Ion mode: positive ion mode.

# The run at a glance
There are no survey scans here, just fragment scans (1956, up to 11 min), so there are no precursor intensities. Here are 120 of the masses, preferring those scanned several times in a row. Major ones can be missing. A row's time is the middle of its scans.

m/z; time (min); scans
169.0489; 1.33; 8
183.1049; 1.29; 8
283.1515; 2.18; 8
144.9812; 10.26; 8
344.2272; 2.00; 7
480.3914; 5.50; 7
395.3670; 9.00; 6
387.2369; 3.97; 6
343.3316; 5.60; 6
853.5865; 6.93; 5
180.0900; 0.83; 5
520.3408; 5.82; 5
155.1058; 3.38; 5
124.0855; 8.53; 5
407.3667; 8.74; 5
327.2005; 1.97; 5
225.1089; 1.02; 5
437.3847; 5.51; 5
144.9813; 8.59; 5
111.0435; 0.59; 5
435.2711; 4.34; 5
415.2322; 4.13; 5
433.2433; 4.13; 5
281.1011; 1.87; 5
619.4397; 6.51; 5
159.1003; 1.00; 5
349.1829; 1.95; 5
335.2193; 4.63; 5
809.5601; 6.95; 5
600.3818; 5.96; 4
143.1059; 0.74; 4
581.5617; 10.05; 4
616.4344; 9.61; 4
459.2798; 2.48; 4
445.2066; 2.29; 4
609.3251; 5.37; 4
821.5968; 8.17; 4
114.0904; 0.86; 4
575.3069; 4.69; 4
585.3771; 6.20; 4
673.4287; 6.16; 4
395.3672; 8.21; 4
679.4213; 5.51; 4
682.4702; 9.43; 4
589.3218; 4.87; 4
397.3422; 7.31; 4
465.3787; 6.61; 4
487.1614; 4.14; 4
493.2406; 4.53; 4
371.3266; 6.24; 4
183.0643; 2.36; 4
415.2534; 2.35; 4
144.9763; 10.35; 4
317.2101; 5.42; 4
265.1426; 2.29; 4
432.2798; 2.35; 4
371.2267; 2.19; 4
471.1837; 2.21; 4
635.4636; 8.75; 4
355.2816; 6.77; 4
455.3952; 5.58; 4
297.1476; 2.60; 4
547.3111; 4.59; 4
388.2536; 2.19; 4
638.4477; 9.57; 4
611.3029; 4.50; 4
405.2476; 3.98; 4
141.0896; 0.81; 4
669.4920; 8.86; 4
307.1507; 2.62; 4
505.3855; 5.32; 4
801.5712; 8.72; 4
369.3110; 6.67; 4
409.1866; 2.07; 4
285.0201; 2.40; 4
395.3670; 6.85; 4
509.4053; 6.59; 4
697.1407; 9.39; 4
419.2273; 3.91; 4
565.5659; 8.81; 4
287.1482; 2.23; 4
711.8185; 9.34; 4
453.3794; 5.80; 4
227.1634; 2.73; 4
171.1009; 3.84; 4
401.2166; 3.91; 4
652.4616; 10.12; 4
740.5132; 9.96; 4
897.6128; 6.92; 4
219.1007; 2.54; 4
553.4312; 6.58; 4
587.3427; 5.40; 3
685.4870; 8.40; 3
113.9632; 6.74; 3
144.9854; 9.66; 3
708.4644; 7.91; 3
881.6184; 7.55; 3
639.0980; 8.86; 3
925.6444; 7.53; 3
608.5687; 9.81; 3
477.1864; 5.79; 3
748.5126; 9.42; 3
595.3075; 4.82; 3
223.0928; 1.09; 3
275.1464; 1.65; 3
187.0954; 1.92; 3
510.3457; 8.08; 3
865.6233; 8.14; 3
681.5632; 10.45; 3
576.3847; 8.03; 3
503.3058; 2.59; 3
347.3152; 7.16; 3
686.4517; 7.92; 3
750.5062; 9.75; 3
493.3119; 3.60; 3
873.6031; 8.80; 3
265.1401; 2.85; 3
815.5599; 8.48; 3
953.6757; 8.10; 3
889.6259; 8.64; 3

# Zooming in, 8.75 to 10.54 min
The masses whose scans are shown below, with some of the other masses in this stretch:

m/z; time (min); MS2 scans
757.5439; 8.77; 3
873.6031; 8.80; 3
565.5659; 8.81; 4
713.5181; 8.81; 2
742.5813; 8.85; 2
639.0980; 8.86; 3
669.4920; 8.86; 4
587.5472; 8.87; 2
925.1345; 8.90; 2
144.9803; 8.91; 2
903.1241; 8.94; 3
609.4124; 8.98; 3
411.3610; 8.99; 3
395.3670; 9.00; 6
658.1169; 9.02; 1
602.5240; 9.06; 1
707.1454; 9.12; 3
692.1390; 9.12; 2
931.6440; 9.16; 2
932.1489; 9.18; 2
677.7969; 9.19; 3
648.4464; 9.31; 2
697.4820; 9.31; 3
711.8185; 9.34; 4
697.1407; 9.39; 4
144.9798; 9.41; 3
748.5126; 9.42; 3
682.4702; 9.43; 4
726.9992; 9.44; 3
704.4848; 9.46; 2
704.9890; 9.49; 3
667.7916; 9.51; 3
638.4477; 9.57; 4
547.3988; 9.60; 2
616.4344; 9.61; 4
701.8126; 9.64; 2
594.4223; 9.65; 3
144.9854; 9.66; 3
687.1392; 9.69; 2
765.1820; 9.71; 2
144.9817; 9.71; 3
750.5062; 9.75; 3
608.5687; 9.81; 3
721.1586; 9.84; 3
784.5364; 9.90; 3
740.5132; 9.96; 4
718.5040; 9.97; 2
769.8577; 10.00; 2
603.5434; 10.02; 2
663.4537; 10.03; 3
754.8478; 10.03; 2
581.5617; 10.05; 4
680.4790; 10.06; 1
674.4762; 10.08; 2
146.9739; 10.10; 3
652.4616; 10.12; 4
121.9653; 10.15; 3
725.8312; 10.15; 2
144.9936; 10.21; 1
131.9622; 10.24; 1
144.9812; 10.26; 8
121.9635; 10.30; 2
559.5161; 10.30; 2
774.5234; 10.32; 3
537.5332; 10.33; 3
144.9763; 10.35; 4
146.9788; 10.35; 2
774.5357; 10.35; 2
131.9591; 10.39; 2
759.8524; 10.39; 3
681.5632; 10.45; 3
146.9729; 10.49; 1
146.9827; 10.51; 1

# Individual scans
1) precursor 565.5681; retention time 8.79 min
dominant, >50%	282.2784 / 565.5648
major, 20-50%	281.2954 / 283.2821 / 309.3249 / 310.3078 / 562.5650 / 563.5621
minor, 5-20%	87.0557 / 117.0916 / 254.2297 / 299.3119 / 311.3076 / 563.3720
Likely N-[2-(hexadecanoylamino)ethyl]octadecanamide, CCCCCCCCCCCCCCCCCC(=O)NCCNC(=O)CCCCCCCCCCCCCCC or a close isomer (C36H72N2O2, [M+H]+). Likely class: Fatty Acyls. A better scan would help confirm this.
Peaks:
  565.5648 C36H73N2O2+ (precursor)
  310.3078 C20H40NO+
  309.3249 C20H41N2+
  282.2784 C18H36NO+
  87.0557 C3H7N2O+

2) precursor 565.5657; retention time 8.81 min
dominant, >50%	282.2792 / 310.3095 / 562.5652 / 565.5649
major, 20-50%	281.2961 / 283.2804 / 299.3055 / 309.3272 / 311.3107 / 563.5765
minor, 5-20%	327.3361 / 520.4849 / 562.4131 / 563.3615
Ion formula C36H73N2O2+; adduct and structure open. A better scan would help confirm this.

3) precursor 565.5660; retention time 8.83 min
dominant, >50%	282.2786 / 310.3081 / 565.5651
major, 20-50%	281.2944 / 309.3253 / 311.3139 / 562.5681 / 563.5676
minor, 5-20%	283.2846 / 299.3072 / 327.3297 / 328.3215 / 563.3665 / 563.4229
Likely N-[2-(hexadecanoylamino)ethyl]octadecanamide, CCCCCCCCCCCCCCCCCC(=O)NCCNC(=O)CCCCCCCCCCCCCCC or a close isomer (C36H72N2O2, [M+H]+). Likely class: Fatty Acyls.
Peaks:
  565.5651 C36H73N2O2+ (precursor)
  310.3081 C20H40NO+
  309.3253 C20H41N2+
  282.2786 C18H36NO+
  281.2944 C18H37N2+

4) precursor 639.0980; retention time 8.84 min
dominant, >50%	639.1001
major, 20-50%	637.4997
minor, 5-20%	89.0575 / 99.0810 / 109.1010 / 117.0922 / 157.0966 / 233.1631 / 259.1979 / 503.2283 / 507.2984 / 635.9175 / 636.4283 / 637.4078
By mass alone: 157.0966 C7H13N2O2+, 109.1010 C8H13+. Formula: undetermined. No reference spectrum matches.

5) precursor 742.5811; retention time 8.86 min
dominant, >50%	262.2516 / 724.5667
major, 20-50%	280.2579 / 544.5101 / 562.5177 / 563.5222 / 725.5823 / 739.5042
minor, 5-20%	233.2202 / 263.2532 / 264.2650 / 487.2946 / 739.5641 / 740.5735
Tentative composition C42H80NO9+. A better scan would help confirm this.

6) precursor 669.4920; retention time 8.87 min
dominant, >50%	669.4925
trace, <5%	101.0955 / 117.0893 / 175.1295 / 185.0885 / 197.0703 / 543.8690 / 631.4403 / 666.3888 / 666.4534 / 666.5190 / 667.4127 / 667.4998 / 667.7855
By mass alone: 101.0955 C6H13O+. Formula: undetermined. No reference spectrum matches.

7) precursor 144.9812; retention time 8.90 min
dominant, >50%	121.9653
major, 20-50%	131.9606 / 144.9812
Likely inorganic or metal-containing ion.

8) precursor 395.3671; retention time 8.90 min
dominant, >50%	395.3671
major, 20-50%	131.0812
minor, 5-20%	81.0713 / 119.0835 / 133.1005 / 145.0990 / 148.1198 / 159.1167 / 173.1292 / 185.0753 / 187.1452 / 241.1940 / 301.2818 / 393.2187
By mass alone: 133.1005 C10H13+. Formula: undetermined. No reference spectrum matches.

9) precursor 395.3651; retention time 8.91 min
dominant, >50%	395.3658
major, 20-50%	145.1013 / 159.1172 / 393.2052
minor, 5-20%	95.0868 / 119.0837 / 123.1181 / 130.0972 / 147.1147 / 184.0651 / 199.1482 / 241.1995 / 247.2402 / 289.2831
Tentative composition C29H47+. A better scan would help confirm this.

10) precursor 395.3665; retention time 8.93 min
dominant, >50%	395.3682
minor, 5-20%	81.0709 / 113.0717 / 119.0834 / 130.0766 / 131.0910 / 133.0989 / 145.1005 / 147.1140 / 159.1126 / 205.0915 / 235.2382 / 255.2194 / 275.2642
By mass alone: 145.1005 C11H13+. Formula: undetermined. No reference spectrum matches.

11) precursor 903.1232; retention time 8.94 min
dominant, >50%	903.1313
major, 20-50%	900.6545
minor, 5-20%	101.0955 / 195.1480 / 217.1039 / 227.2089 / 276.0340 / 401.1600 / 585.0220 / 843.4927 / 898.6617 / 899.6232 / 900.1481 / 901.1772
By mass alone: 101.0955 C6H13O+. Formula: undetermined. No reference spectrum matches.

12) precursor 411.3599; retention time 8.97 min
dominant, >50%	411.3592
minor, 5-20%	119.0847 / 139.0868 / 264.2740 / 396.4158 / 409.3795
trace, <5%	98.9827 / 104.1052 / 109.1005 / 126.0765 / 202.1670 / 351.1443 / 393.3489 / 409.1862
Tentative composition C29H47O+. A better scan would help confirm this.

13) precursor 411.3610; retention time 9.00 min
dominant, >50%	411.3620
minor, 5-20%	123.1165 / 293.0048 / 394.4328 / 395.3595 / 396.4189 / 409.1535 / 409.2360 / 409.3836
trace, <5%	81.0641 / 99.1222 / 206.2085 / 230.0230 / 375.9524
Tentative composition C29H47O+. A better scan would help confirm this.

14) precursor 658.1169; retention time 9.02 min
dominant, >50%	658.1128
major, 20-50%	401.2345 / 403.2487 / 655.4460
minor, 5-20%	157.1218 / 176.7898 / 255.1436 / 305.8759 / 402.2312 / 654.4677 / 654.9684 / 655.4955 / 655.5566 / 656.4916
By mass alone: 157.1218 C9H17O2+. Formula: undetermined. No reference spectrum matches.

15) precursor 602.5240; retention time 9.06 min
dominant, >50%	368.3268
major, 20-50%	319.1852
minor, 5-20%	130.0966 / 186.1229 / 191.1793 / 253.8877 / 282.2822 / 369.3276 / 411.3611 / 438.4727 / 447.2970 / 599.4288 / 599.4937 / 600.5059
By mass alone: 130.0966 C5H12N3O+. Formula: undetermined. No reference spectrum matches.

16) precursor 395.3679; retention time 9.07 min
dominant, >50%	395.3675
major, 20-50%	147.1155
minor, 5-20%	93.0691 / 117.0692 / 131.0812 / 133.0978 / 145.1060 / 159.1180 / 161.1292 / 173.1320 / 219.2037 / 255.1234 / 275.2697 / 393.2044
By mass alone: 173.1320 C13H17+, 147.1155 C11H15+, 117.0692 C9H9+, 93.0691 C7H9+. Formula: undetermined. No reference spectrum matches.

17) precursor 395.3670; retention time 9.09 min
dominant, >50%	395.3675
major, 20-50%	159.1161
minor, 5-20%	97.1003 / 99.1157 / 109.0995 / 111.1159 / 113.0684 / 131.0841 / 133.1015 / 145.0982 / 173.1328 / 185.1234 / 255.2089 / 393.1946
By mass alone: 159.1161 C12H15+, 131.0841 C10H11+, 111.1159 C8H15+, 99.1157 C7H15+, 97.1003 C7H13+. Formula: undetermined. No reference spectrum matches.

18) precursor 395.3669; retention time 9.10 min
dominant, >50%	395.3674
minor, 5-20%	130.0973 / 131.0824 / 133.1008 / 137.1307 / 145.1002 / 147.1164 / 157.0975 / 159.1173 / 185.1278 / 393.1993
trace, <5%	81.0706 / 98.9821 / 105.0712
By mass alone: 147.1164 C11H15+, 145.1002 C11H13+, 133.1008 C10H13+. Ranked ion formulas (unconfirmed): C29H47+, score 0.33. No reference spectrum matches.

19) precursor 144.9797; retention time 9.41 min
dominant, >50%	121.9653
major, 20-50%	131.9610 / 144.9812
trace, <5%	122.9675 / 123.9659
Likely inorganic or metal-containing ion.

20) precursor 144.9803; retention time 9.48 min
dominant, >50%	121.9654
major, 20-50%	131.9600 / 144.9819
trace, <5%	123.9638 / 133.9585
Likely inorganic or metal-containing ion. A better scan would help confirm this.

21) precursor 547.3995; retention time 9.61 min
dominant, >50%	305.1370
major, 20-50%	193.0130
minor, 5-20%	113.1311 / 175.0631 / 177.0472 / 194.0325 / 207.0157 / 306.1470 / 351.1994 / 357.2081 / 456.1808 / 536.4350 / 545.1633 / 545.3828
Ion C33H55O6+, likely [M+H]+ of C33H54O6; structure open.
Peaks:
  305.1370 C17H21O5+
  113.1311 C8H17+

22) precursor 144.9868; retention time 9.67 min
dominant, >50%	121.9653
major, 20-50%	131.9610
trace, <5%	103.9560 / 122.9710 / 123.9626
Likely inorganic or metal-containing ion.

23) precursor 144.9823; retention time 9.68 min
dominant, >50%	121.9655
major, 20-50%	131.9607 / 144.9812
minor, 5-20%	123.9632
Likely inorganic or metal-containing ion.

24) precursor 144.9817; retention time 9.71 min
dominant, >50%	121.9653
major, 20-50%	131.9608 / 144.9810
Likely inorganic or metal-containing ion.

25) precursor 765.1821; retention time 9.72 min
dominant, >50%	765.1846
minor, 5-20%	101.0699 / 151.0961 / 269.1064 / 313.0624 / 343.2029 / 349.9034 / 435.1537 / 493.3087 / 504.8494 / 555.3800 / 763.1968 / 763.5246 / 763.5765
Tentative composition C32H38NaO20+. A better scan would help confirm this.

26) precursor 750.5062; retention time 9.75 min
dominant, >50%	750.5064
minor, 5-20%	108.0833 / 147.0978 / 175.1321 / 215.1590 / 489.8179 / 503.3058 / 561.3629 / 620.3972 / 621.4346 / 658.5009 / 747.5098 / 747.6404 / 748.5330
Tentative composition C42H73NO8P+.

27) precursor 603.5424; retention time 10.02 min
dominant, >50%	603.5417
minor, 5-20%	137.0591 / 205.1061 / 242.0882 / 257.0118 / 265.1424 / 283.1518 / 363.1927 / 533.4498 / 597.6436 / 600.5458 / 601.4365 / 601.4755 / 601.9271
Tentative composition C36H72N2NaO3+. This ion alone may not settle the call.

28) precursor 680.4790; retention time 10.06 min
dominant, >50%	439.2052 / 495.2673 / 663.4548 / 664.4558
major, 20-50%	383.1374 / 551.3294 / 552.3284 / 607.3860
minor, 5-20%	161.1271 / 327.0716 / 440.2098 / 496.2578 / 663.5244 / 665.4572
Tentative composition C42H67NO4P+. A better scan would help confirm this.

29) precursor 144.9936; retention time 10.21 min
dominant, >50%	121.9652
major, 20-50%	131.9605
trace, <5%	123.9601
Likely inorganic or metal-containing ion.

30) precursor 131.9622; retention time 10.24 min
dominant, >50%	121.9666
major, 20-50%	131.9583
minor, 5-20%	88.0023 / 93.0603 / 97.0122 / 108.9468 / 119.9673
Likely inorganic or metal-containing ion.

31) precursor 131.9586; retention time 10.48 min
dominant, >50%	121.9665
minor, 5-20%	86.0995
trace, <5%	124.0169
Likely inorganic or metal-containing ion.

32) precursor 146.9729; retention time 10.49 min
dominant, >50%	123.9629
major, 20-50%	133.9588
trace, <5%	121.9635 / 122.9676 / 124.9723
Likely inorganic or metal-containing ion.

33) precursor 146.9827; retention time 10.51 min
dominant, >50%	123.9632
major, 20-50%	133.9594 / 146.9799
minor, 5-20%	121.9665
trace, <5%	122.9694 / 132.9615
Likely inorganic or metal-containing ion.

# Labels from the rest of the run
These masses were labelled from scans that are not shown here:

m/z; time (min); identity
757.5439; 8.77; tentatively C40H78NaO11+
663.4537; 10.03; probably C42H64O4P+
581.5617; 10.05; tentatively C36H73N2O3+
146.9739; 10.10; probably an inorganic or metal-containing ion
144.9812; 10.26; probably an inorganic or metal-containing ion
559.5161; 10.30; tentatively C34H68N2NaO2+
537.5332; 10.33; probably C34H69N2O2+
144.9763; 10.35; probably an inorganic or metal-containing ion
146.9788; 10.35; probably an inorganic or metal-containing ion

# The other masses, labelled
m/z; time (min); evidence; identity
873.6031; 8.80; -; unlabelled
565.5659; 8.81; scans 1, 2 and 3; likely N-[2-(hexadecanoylamino)ethyl]octadecanamide or an isomer, C36H72N2O2 [M+H]+, usually a lab contaminant
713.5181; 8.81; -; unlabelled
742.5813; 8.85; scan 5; tentatively C42H80NO9+
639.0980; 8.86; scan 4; unlabelled
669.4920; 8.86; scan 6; unlabelled
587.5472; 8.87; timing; probably [M+Na]+ of the molecule that gives 565.5659 (likely N-[2-(hexadecanoylamino)ethyl]octadecanamide or an isomer), usually a lab contaminant
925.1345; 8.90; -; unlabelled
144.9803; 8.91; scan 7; probably an inorganic or metal-containing ion
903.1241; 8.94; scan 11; unlabelled
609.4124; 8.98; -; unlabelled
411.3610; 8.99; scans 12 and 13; tentatively C29H47O+
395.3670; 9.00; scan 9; tentatively C29H47+
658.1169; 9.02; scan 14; unlabelled
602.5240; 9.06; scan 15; unlabelled
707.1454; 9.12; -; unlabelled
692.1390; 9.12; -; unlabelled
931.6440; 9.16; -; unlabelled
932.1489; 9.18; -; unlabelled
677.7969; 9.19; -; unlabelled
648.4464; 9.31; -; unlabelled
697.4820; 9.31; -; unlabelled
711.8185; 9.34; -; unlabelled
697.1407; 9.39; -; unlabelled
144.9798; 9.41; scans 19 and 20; probably an inorganic or metal-containing ion
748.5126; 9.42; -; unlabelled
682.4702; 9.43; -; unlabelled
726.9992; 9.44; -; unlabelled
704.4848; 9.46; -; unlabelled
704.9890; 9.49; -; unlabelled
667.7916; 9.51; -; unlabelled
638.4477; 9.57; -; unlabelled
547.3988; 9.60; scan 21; probably C33H54O6 [M+H]+
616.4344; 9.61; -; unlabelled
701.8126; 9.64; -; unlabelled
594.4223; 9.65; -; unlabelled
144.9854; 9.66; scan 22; probably an inorganic or metal-containing ion
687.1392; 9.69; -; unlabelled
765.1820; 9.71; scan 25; tentatively C32H38NaO20+
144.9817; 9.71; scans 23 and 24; probably an inorganic or metal-containing ion
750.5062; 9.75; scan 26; tentatively C42H73NO8P+
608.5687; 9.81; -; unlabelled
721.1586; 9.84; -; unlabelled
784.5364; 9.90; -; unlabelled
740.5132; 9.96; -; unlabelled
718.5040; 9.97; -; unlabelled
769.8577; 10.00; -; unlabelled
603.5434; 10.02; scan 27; tentatively C36H72N2NaO3+
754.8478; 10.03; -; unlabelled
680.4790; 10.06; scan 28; tentatively C42H67NO4P+
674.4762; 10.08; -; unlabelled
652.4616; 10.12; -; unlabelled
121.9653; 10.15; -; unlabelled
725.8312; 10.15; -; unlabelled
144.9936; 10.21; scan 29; probably an inorganic or metal-containing ion
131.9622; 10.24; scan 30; probably an inorganic or metal-containing ion
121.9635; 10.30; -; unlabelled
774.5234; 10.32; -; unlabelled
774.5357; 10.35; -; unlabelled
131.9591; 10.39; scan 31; probably an inorganic or metal-containing ion
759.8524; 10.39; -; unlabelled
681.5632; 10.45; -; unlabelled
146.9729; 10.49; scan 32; probably an inorganic or metal-containing ion
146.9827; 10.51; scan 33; probably an inorganic or metal-containing ion

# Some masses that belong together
- At 8.81 min, 2 masses probably come from one molecule, likely N-[2-(hexadecanoylamino)ethyl]octadecanamide or an isomer (C36H72N2O2), usually a lab contaminant: 565.5659 [M+H]+ and 587.5472 [M+Na]+.